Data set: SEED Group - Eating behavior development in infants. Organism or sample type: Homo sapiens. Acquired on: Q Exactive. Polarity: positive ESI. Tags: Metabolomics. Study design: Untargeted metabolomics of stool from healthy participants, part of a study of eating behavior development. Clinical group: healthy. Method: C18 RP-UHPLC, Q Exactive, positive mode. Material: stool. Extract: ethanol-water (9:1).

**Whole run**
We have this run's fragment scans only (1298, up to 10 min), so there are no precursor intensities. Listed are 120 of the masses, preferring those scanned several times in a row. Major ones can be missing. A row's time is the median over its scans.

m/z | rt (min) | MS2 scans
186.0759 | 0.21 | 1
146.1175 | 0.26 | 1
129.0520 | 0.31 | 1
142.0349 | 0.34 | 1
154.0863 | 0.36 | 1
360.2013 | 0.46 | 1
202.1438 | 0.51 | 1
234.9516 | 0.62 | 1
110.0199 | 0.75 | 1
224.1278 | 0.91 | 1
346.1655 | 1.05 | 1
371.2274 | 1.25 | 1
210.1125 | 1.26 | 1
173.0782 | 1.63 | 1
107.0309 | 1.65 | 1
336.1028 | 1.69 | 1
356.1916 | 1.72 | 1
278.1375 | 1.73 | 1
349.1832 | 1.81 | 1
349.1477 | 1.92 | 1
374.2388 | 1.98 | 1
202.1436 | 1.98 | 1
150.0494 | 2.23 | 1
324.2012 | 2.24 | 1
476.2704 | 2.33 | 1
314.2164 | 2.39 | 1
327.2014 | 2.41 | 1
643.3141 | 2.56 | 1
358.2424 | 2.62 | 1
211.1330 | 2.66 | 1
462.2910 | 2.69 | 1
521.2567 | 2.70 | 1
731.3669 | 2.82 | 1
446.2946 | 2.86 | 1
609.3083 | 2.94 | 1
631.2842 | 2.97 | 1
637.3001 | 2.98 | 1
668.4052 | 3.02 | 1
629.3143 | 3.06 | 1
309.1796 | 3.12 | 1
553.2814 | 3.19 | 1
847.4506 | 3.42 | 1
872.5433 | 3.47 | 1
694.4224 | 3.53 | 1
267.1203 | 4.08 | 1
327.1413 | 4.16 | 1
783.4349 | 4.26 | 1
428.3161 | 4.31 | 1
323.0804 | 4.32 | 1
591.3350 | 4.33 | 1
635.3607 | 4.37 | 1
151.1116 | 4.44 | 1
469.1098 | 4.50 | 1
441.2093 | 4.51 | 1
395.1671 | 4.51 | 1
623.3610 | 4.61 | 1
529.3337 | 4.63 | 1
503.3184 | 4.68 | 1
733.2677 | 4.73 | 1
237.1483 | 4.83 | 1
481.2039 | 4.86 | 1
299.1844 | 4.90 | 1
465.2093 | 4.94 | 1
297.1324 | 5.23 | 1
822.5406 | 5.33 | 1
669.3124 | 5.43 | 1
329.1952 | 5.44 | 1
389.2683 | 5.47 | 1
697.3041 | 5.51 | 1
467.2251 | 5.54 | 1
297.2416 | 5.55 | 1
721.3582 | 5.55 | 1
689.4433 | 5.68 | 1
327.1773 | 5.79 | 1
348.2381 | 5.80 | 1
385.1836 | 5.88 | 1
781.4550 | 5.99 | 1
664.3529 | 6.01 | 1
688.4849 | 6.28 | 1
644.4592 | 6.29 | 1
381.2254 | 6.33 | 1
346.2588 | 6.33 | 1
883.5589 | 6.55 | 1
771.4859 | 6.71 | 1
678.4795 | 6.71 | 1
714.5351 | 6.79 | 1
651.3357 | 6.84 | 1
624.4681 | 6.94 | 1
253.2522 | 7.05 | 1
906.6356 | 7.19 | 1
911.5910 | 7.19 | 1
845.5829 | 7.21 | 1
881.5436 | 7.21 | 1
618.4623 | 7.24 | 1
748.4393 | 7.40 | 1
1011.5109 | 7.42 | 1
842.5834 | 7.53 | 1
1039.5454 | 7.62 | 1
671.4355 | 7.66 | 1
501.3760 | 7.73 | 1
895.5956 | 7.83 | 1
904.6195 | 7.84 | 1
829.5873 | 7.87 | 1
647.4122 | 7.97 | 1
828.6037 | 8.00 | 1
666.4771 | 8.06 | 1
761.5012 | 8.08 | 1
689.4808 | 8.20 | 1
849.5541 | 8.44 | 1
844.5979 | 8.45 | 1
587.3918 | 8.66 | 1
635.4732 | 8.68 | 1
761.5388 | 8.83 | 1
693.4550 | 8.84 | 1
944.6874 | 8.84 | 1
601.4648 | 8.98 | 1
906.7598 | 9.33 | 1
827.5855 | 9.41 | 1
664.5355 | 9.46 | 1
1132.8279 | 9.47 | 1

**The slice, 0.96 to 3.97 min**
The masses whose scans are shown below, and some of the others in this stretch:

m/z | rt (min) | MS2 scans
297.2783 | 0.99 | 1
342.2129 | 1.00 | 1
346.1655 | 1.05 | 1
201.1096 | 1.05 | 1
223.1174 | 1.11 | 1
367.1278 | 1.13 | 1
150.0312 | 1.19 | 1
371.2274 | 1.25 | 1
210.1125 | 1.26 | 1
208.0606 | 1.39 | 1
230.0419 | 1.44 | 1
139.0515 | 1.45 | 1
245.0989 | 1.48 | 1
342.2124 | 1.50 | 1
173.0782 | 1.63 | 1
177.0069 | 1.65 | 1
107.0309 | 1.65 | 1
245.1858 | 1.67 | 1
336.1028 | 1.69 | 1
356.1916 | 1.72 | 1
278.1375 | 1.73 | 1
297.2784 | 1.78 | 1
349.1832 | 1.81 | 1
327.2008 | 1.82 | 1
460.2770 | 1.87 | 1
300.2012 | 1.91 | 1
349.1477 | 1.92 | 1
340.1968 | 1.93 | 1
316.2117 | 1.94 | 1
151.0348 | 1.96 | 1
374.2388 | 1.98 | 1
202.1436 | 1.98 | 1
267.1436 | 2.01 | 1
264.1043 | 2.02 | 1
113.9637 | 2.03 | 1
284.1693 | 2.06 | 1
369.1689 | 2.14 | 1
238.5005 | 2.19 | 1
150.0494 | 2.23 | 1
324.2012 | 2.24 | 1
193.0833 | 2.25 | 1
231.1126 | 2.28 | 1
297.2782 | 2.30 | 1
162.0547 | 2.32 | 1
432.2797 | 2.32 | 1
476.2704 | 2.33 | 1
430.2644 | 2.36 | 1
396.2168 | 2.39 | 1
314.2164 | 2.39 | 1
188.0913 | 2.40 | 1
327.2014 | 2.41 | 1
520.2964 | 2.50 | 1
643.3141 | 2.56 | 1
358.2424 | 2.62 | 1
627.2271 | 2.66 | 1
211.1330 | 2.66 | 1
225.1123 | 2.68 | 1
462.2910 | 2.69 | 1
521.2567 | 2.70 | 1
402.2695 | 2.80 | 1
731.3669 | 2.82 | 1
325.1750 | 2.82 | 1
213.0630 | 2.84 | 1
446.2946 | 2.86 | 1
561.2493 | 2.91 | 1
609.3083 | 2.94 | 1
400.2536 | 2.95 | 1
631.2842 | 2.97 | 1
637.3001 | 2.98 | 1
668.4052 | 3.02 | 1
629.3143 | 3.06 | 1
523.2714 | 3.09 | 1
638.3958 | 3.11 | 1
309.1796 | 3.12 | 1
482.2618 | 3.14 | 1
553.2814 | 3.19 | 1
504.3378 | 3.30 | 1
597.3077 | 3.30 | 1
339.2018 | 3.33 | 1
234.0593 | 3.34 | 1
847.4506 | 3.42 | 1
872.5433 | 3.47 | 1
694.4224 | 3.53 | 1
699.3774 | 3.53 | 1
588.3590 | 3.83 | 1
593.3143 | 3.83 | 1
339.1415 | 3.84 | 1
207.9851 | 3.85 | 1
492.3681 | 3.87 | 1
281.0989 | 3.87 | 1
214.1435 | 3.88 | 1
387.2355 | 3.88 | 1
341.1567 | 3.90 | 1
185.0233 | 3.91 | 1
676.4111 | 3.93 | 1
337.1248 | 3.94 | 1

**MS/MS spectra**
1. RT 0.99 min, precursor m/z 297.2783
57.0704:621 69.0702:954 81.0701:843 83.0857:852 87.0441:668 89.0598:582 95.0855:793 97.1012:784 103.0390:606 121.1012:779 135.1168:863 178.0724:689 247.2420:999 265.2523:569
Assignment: Tentatively the lipid FA 18:1 methyl ester (C19H36O2, [M+H]+).
Assigned peaks: m/z 265.2523 C18H33O+ | m/z 247.2420 C18H31+ | m/z 135.1168 C10H15+ | m/z 121.1012 C9H13+ | m/z 97.1012 C7H13+ | m/z 95.0855 C7H11+ | m/z 87.0441 C4H7O2+ | m/z 83.0857 C6H11+ | m/z 81.0701 C6H9+ | m/z 69.0702 C5H9+ | m/z 57.0704 C4H9+

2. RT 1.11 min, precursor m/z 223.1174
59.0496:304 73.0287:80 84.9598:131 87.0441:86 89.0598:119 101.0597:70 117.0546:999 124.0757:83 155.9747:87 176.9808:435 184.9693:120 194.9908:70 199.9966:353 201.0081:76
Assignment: C9H19O6+; most likely C9H18O6 as [M+H]+. No structure assigned.
Assigned peaks: m/z 117.0546 C5H9O3+ | m/z 101.0597 C5H9O2+ | m/z 89.0598 C4H9O2+ | m/z 87.0441 C4H7O2+ | m/z 73.0287 C3H5O2+ | m/z 59.0496 C3H7O+
Structure candidates for C9H18O6 [M+H]+, most likely first: methyl 2-[2-[2-(2-hydroxyethoxy)ethoxy]ethoxy]acetate, COC(=O)COCCOCCOCCO (0.08) | 2-[2-(2-hydroxyethoxy)ethoxy]ethyl 2-methoxyacetate, COCC(=O)OCCOCCOCCO (0.06) | not listed (0.86)

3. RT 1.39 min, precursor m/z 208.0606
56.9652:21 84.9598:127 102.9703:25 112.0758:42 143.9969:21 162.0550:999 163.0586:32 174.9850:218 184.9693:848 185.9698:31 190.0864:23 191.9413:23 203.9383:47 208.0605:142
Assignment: Ion formula C10H10NO4+; adduct and structure open. A better scan would help confirm this. Much of the strong signal is not assigned to this ion.

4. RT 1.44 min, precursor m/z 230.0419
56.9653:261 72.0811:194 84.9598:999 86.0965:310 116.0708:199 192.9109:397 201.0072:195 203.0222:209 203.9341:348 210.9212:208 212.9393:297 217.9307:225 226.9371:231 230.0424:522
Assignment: Ion formula C10H9NNaO4+; adduct and structure open. Another ion of the same compound would help confirm this. Much of the strong signal is not assigned to this ion.

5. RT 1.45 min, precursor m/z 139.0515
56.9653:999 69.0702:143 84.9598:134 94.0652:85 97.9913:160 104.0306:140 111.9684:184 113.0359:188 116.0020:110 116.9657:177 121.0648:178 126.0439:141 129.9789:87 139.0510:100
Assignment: No formula scored well. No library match.

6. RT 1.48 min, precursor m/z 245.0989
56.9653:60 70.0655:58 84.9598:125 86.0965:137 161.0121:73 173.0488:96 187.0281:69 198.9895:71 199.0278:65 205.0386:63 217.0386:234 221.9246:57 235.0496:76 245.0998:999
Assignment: No formula scored well. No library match.

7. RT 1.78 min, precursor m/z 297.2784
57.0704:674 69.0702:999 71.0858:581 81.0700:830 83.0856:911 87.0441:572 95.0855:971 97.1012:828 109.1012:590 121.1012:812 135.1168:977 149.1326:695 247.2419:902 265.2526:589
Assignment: Tentatively the lipid FA 18:1 methyl ester (C19H36O2, [M+H]+).
Assigned peaks: m/z 265.2526 C18H33O+ | m/z 247.2419 C18H31+ | m/z 149.1326 C11H17+ | m/z 135.1168 C10H15+ | m/z 121.1012 C9H13+ | m/z 109.1012 C8H13+ | m/z 97.1012 C7H13+ | m/z 95.0855 C7H11+ | m/z 87.0441 C4H7O2+ | m/z 83.0856 C6H11+ | m/z 81.0700 C6H9+ | m/z 71.0858 C5H11+ | m/z 69.0702 C5H9+ | m/z 57.0704 C4H9+

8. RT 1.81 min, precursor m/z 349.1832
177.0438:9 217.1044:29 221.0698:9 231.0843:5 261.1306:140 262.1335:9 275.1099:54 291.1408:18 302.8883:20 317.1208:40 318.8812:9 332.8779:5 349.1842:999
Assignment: C14H30NaO8+; most likely C14H30O8 as [M+Na]+. No structure assigned.
Assigned peaks: m/z 349.1842 C14H30NaO8+ precursor | m/z 291.1408 C11H24NaO7+ | m/z 275.1099 C10H20NaO7+ | m/z 261.1306 C10H22NaO6+ | m/z 217.1044 C8H18NaO5+

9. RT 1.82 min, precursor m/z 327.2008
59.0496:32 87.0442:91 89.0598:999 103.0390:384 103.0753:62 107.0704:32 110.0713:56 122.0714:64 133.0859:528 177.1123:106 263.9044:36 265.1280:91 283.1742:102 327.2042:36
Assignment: Elutes with scan 8, and the two masses fit one molecule, C14H30O8, as [M+Na]+ there and [M+H]+ here. That would make the ion C14H31O8+.
Assigned peaks: m/z 327.2042 C14H31O8+ precursor | m/z 283.1742 C12H27O7+ | m/z 265.1280 C11H21O7+ | m/z 177.1123 C8H17O4+ | m/z 103.0753 C5H11O2+ | m/z 103.0390 C4H7O3+ | m/z 89.0598 C4H9O2+ | m/z 87.0442 C4H7O2+

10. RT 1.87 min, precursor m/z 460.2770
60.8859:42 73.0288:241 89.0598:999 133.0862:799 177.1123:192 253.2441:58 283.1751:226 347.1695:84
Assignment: C19H42NO11+; most likely C19H38O11 as [M+NH4]+. No structure assigned.
Assigned peaks: m/z 347.1695 C16H27O8+ | m/z 283.1751 C12H27O7+ | m/z 177.1123 C8H17O4+ | m/z 89.0598 C4H9O2+ | m/z 73.0288 C3H5O2+
Structure candidates for C19H38O11 [M+NH4]+, most likely first: O=COCCOCCOCCOCCOCCOCCOCCOCCOCCO (in silico) (0.21) | not listed (0.79)

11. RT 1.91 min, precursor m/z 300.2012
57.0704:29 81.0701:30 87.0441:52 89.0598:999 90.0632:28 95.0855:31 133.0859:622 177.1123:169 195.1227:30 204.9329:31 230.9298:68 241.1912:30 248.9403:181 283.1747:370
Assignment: C12H26O7, seen as [M+NH4]+; assigned to Hexaethylene glycol, OCCOCCOCCOCCOCCOCCO.
Assigned peaks: m/z 283.1747 C12H27O7+ | m/z 89.0598 C4H9O2+ from *CCOCCO | m/z 87.0441 C4H7O2+
Structure candidates for C12H26O7 [M+NH4]+, most likely first: Hexaethylene glycol, OCCOCCOCCOCCOCCOCCO (0.92) | not listed (0.08)

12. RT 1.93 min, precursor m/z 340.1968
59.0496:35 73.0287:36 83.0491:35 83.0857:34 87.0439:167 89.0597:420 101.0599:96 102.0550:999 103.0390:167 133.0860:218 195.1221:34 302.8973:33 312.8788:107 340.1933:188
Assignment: C14H30NO8+; most likely C14H29NO8 as [M+H]+. No structure assigned.
Assigned peaks: m/z 340.1933 C14H30NO8+ precursor | m/z 103.0390 C4H7O3+ | m/z 102.0550 C4H8NO2+ | m/z 101.0599 C5H9O2+ | m/z 89.0597 C4H9O2+ | m/z 87.0439 C4H7O2+

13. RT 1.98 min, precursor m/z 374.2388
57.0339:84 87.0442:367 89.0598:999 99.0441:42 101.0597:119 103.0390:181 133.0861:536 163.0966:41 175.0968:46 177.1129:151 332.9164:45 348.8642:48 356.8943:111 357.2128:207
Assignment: C15H36NO9+; most likely C15H32O9 as [M+NH4]+. No structure assigned. Likely class: Glycerolipids.
Assigned peaks: m/z 357.2128 C15H33O9+ | m/z 177.1129 C8H17O4+ | m/z 175.0968 C8H15O4+ | m/z 163.0966 C7H15O4+ | m/z 103.0390 C4H7O3+ | m/z 101.0597 C5H9O2+ | m/z 99.0441 C5H7O2+ | m/z 89.0598 C4H9O2+ | m/z 87.0442 C4H7O2+ | m/z 57.0339 C3H5O+

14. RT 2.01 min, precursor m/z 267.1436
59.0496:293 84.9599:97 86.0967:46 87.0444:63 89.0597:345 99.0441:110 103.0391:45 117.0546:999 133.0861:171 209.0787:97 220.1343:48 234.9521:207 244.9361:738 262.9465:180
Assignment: C11H23O7+; most likely C11H22O7 as [M+H]+. No structure assigned.
Assigned peaks: m/z 117.0546 C5H9O3+ | m/z 103.0391 C4H7O3+ | m/z 99.0441 C5H7O2+ | m/z 89.0597 C4H9O2+ | m/z 87.0444 C4H7O2+ | m/z 59.0496 C3H7O+

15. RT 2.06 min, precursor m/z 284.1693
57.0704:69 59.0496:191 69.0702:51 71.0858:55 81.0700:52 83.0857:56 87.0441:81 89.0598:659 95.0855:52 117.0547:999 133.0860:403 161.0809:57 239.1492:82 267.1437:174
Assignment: Appears at about the same time as scan 14, and the two masses fit one molecule, C11H22O7, as [M+H]+ there and [M+NH4]+ here. [M+NH4]+ of C11H22O7; best candidate, uncertain: COC(=O)COCCOCCOCCOCCO.
Assigned peaks: m/z 267.1437 C11H23O7+ | m/z 239.1492 C10H23O6+ | m/z 117.0547 C5H9O3+ | m/z 95.0855 C7H11+ | m/z 89.0598 C4H9O2+ | m/z 87.0441 C4H7O2+ | m/z 83.0857 C6H11+ | m/z 81.0700 C6H9+ | m/z 71.0858 C5H11+ | m/z 69.0702 C5H9+ | m/z 59.0496 C3H7O+ | m/z 57.0704 C4H9+
Structure candidates for C11H22O7 [M+NH4]+, most likely first: COC(=O)COCCOCCOCCOCCO (0.65) | not listed (0.35)

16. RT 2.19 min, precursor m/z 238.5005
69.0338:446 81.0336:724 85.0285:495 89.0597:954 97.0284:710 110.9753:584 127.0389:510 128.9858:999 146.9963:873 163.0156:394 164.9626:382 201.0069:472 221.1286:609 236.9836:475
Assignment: No formula scored well. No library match.

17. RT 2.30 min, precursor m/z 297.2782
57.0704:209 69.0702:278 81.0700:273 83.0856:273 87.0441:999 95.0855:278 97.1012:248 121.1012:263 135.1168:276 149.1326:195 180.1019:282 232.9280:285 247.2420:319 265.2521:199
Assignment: C19H37O2+; most likely C19H36O2 as [M+H]+. No structure assigned.
Assigned peaks: m/z 265.2521 C18H33O+ | m/z 247.2420 C18H31+ | m/z 149.1326 C11H17+ | m/z 135.1168 C10H15+ | m/z 121.1012 C9H13+ | m/z 97.1012 C7H13+ | m/z 95.0855 C7H11+ | m/z 87.0441 C4H7O2+ | m/z 83.0856 C6H11+ | m/z 81.0700 C6H9+ | m/z 69.0702 C5H9+ | m/z 57.0704 C4H9+

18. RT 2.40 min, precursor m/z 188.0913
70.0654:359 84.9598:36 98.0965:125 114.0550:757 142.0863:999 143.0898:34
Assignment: C8H14NO4+; most likely C8H13NO4 as [M+H]+. No structure assigned.
Assigned peaks: m/z 142.0863 C7H12NO2+ | m/z 114.0550 C5H8NO2+ | m/z 98.0965 C6H12N+ | m/z 70.0654 C4H8N+

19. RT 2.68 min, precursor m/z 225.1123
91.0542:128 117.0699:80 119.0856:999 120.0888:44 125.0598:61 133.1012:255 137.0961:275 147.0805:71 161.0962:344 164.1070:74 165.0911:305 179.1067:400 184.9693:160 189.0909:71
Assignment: C12H17O4+; most likely C12H16O4 as [M+H]+. No structure assigned.
Assigned peaks: m/z 189.0909 C12H13O2+ | m/z 179.1067 C11H15O2+ | m/z 165.0911 C10H13O2+ | m/z 161.0962 C11H13O+ | m/z 147.0805 C10H11O+ | m/z 137.0961 C9H13O+ | m/z 125.0598 C7H9O2+ | m/z 119.0856 C9H11+ | m/z 117.0699 C9H9+ | m/z 91.0542 C7H7+

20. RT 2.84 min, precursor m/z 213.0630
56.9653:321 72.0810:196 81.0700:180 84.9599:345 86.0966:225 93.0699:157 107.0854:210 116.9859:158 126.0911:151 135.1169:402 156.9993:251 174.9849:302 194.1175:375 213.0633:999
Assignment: Fragments with one fitting formula: 93.0699 C7H9+, 81.0700 C6H9+, 72.0810 C4H10N+. No formula scored well. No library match.

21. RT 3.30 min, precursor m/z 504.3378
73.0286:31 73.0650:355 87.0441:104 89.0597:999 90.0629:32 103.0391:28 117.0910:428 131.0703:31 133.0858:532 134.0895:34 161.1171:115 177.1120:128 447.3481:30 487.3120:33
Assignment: [M+NH4]+ of C22H46O11; best candidate, uncertain: CCOCCOCCOCCOCCOCCOCCOCCOCCOCCOCCO.
Assigned peaks: m/z 177.1120 C8H17O4+ | m/z 161.1171 C8H17O3+ | m/z 117.0910 C6H13O2+ | m/z 89.0597 C4H9O2+ | m/z 87.0441 C4H7O2+ | m/z 73.0650 C4H9O+
Structure candidates for C22H46O11 [M+NH4]+, most likely first: CCOCCOCCOCCOCCOCCOCCOCCOCCOCCOCCO (0.61) | not listed (0.39)

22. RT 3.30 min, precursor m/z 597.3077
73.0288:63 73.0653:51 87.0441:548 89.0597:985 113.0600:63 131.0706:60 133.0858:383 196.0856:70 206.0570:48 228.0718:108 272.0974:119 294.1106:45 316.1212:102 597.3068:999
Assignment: C25H50NaO14+; most likely C25H50O14 as [M+Na]+. No structure assigned. Another ion of the same compound would help confirm this.
Assigned peaks: m/z 597.3068 C25H50NaO14+ precursor | m/z 131.0706 C6H11O3+ | m/z 113.0600 C6H9O2+ | m/z 89.0597 C4H9O2+ | m/z 87.0441 C4H7O2+ | m/z 73.0653 C4H9O+ | m/z 73.0288 C3H5O2+

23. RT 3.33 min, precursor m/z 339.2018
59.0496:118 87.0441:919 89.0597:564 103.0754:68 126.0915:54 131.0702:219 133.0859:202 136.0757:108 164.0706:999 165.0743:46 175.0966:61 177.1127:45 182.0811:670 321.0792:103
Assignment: C15H31O8+; most likely C15H30O8 as [M+H]+. No structure assigned. A better scan would help confirm this.
Assigned peaks: m/z 177.1127 C8H17O4+ | m/z 175.0966 C8H15O4+ | m/z 131.0702 C6H11O3+ | m/z 103.0754 C5H11O2+ | m/z 89.0597 C4H9O2+ | m/z 87.0441 C4H7O2+ | m/z 59.0496 C3H7O+
Structure candidates for C15H30O8 [M+H]+, most likely first: COCCOCCOCCOCCOCCOCCC(=O)OC (0.29) | not listed (0.71)

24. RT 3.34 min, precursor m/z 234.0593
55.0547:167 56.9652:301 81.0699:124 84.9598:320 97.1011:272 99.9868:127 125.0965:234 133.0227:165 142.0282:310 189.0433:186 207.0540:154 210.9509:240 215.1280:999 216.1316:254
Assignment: Fragments with one fitting formula: 81.0699 C6H9+, 55.0547 C4H7+. No formula scored well. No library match.

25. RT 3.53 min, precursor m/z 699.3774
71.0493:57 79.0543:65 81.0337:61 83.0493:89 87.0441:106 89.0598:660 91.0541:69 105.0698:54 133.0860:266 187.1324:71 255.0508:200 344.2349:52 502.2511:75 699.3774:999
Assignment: C30H60NaO16+; most likely C30H60O16 as [M+Na]+. No structure assigned. Likely class: Organooxygen compounds. Another ion of the same compound would help confirm this.
Assigned peaks: m/z 699.3774 C30H60NaO16+ precursor | m/z 255.0508 C11H11O7+ | m/z 187.1324 C10H19O3+ | m/z 105.0698 C8H9+ | m/z 91.0541 C7H7+ | m/z 89.0598 C4H9O2+ | m/z 87.0441 C4H7O2+ | m/z 83.0493 C5H7O+ | m/z 81.0337 C5H5O+ | m/z 79.0543 C6H7+ | m/z 71.0493 C4H7O+

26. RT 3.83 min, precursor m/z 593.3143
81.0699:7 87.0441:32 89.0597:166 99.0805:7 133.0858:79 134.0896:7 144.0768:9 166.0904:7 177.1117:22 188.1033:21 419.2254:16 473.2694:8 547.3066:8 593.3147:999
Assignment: C26H50NaO13+; most likely C26H50O13 as [M+Na]+. No structure assigned. Another ion of the same compound would help confirm this.
Assigned peaks: m/z 593.3147 C26H50NaO13+ precursor | m/z 547.3066 C25H48NaO11+ | m/z 473.2694 C22H42NaO9+ | m/z 177.1117 C8H17O4+ | m/z 99.0805 C6H11O+ | m/z 89.0597 C4H9O2+ | m/z 87.0441 C4H7O2+ | m/z 81.0699 C6H9+

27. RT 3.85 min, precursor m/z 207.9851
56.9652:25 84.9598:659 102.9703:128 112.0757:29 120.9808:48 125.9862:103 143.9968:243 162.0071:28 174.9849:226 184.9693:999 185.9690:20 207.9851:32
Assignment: Reads as inorganic or metal-containing ion.

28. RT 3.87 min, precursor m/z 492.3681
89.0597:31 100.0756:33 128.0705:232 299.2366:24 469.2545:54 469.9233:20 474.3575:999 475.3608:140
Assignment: C29H50NO5+; most likely C29H49NO5 as [M+H]+. No structure assigned.
Assigned peaks: m/z 474.3575 C29H48NO4+ | m/z 128.0705 C6H10NO2+

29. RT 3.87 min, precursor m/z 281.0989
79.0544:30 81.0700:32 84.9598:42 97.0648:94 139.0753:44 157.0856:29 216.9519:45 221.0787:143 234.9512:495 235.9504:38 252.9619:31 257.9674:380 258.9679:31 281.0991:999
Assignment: Best ion formula, uncertain: C12H18NaO6+. A better scan would help confirm this.

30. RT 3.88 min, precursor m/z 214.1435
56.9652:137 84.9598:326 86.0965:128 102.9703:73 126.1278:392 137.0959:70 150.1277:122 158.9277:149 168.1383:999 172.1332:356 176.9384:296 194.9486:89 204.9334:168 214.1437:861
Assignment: C11H20NO3+; most likely C11H19NO3 as [M+H]+. No structure assigned. Likely class: Carboxylic acids and derivatives.
Assigned peaks: m/z 214.1437 C11H20NO3+ precursor | m/z 172.1332 C9H18NO2+ | m/z 168.1383 C10H18NO+ | m/z 150.1277 C10H16N+ | m/z 137.0959 C9H13O+ | m/z 126.1278 C8H16N+ | m/z 86.0965 C5H12N+
Structure candidates for C11H19NO3 [M+H]+, most likely first: 4-methyl-2-[[(Z)-4-oxopent-2-en-2-yl]amino]pentanoic acid, CC(=O)C=C(C)NC(CC(C)C)C(=O)O (0.18) | CCC(C)C(NC(C)=CC(C)=O)C(=O)O (in silico) (0.03) | not listed (0.79)

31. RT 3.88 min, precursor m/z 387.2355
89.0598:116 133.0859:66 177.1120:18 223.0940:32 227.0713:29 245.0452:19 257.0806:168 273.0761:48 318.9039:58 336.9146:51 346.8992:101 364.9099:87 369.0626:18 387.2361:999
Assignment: Ion formula C18H36NaO7+; adduct and structure open. Another ion of the same compound would help confirm this.

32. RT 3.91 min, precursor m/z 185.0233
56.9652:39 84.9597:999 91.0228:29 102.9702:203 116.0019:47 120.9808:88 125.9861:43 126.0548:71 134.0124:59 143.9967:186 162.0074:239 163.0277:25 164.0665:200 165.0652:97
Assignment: Likely calcium adduct ion: CaC5H9N2O3+.

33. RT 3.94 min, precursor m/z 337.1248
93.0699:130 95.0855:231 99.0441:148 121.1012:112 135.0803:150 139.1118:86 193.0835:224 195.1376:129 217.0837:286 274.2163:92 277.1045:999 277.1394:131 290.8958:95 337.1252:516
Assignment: C15H22NaO7+; most likely C15H22O7 as [M+Na]+. No structure assigned.
Assigned peaks: m/z 337.1252 C15H22NaO7+ precursor | m/z 277.1045 C13H18NaO5+ | m/z 217.0837 C11H14NaO3+ | m/z 195.1376 C12H19O2+ | m/z 193.0835 C9H14NaO3+ | m/z 139.1118 C9H15O+ | m/z 135.0803 C9H11O+ | m/z 121.1012 C9H13+ | m/z 99.0441 C5H7O2+ | m/z 95.0855 C7H11+ | m/z 93.0699 C7H9+

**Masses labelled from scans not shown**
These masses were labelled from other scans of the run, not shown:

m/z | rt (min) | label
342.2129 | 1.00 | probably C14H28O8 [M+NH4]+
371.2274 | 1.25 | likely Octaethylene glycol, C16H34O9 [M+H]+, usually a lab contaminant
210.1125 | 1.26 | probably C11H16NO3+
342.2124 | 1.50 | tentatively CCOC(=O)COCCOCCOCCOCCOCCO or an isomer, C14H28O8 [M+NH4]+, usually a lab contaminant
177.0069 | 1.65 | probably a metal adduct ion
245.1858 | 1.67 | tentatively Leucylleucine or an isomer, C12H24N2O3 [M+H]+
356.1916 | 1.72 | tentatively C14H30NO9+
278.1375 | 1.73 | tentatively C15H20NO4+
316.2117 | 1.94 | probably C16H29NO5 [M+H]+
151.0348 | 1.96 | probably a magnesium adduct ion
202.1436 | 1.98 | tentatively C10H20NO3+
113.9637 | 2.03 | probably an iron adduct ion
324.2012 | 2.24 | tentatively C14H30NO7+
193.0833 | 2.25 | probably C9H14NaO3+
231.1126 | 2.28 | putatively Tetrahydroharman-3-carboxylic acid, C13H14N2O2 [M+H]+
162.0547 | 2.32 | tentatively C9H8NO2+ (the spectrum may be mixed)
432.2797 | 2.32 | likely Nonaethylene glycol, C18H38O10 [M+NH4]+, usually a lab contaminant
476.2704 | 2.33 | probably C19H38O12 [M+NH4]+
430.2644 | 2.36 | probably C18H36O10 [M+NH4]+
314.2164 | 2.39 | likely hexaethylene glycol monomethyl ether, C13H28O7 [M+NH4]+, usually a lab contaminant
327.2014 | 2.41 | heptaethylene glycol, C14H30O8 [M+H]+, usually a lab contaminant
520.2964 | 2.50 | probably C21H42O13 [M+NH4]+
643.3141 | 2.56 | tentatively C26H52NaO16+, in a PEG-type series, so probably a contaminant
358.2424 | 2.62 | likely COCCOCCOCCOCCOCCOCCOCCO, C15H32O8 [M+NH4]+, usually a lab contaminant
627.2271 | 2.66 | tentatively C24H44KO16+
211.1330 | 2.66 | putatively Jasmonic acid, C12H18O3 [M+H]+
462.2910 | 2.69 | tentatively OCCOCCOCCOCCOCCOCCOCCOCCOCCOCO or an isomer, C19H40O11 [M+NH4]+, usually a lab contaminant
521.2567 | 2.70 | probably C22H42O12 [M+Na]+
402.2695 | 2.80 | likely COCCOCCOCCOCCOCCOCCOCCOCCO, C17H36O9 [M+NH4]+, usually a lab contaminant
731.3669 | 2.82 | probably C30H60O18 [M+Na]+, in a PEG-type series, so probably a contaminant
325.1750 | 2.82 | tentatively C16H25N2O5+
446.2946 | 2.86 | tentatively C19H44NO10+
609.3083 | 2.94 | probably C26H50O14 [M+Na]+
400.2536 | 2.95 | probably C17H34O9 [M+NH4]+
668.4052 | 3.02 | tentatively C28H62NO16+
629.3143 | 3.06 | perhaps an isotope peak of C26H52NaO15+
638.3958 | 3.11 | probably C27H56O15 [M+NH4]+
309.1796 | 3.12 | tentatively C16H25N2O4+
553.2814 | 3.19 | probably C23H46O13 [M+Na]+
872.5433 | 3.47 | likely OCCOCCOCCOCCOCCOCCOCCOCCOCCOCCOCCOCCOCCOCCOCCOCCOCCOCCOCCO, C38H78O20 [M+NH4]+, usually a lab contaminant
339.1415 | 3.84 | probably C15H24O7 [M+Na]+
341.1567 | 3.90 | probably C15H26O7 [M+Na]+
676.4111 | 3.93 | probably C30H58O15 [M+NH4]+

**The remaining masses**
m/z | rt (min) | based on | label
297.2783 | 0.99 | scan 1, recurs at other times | tentatively FA 18:1 methyl ester, C19H36O2 [M+H]+ (perhaps background, or a peak's tail)
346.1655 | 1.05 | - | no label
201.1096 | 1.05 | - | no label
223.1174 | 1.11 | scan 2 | probably C9H18O6 [M+H]+
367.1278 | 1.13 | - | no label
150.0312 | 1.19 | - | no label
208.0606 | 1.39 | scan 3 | probably C10H10NO4+ (the spectrum may be mixed)
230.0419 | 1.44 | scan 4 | probably C10H9NNaO4+ (the spectrum may be mixed)
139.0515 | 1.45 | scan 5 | no label
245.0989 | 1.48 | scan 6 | no label
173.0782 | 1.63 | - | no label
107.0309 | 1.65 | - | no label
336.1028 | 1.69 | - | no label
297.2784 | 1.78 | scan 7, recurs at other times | tentatively FA 18:1 methyl ester, C19H36O2 [M+H]+ (perhaps background, or a peak's tail)
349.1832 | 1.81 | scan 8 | probably C14H30O8 [M+Na]+
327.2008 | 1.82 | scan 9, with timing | probably [M+H]+ of the molecule that gives 349.1832 (C14H30O8)
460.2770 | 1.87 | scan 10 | probably C19H38O11 [M+NH4]+
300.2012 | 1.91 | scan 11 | Hexaethylene glycol, C12H26O7 [M+NH4]+, usually a lab contaminant
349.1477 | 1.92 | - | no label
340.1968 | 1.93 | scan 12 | probably C14H29NO8 [M+H]+
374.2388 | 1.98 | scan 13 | probably C15H32O9 [M+NH4]+
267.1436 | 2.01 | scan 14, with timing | probably [M+H]+ of the molecule that gives 284.1693 (tentatively COC(=O)COCCOCCOCCOCCO), usually a lab contaminant
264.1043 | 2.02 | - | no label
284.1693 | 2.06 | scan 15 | tentatively COC(=O)COCCOCCOCCOCCO, C11H22O7 [M+NH4]+, usually a lab contaminant
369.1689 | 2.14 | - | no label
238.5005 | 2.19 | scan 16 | no label
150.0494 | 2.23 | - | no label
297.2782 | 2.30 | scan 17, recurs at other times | probably C19H36O2 [M+H]+ (perhaps background, or a peak's tail)
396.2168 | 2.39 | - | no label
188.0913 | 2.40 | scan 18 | probably C8H13NO4 [M+H]+
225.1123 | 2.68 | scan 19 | probably C12H16O4 [M+H]+
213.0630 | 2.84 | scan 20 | no label
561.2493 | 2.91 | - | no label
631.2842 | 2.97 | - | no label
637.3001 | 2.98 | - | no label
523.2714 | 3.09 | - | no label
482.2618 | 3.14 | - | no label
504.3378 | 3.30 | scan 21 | tentatively CCOCCOCCOCCOCCOCCOCCOCCOCCOCCOCCO, C22H46O11 [M+NH4]+, usually a lab contaminant
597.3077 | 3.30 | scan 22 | probably C25H50O14 [M+Na]+
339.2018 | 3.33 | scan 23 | probably C15H30O8 [M+H]+
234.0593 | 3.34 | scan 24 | no label
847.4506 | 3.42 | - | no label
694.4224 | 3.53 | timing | probably [M+NH4]+ of the molecule that gives 699.3774 (C30H60O16)
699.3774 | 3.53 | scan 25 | probably C30H60O16 [M+Na]+
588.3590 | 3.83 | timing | probably [M+NH4]+ of the molecule that gives 593.3143 (C26H50O13)
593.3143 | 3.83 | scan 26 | probably C26H50O13 [M+Na]+
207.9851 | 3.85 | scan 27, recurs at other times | probably an inorganic or metal-containing ion (perhaps background, or a peak's tail)
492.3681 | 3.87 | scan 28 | probably C29H49NO5 [M+H]+
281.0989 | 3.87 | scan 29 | tentatively C12H18NaO6+
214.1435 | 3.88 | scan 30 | probably C11H19NO3 [M+H]+
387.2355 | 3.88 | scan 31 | probably C18H36NaO7+
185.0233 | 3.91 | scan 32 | probably a calcium adduct ion
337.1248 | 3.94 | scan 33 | probably C15H22O7 [M+Na]+

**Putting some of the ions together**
- At 1.81 min, 2 masses probably come from one molecule, C14H30O8: 349.1832 [M+Na]+ and 327.2008 [M+H]+.
- At 2.06 min, 2 masses probably come from one molecule, tentatively COC(=O)COCCOCCOCCOCCO (C11H22O7), usually a lab contaminant: 284.1693 [M+NH4]+ and 267.1436 [M+H]+.
- At 3.53 min, 2 masses probably come from one molecule, C30H60O16: 699.3774 [M+Na]+ and 694.4224 [M+NH4]+.
- At 3.83 min, 2 masses probably come from one molecule, C26H50O13: 593.3143 [M+Na]+ and 588.3590 [M+NH4]+.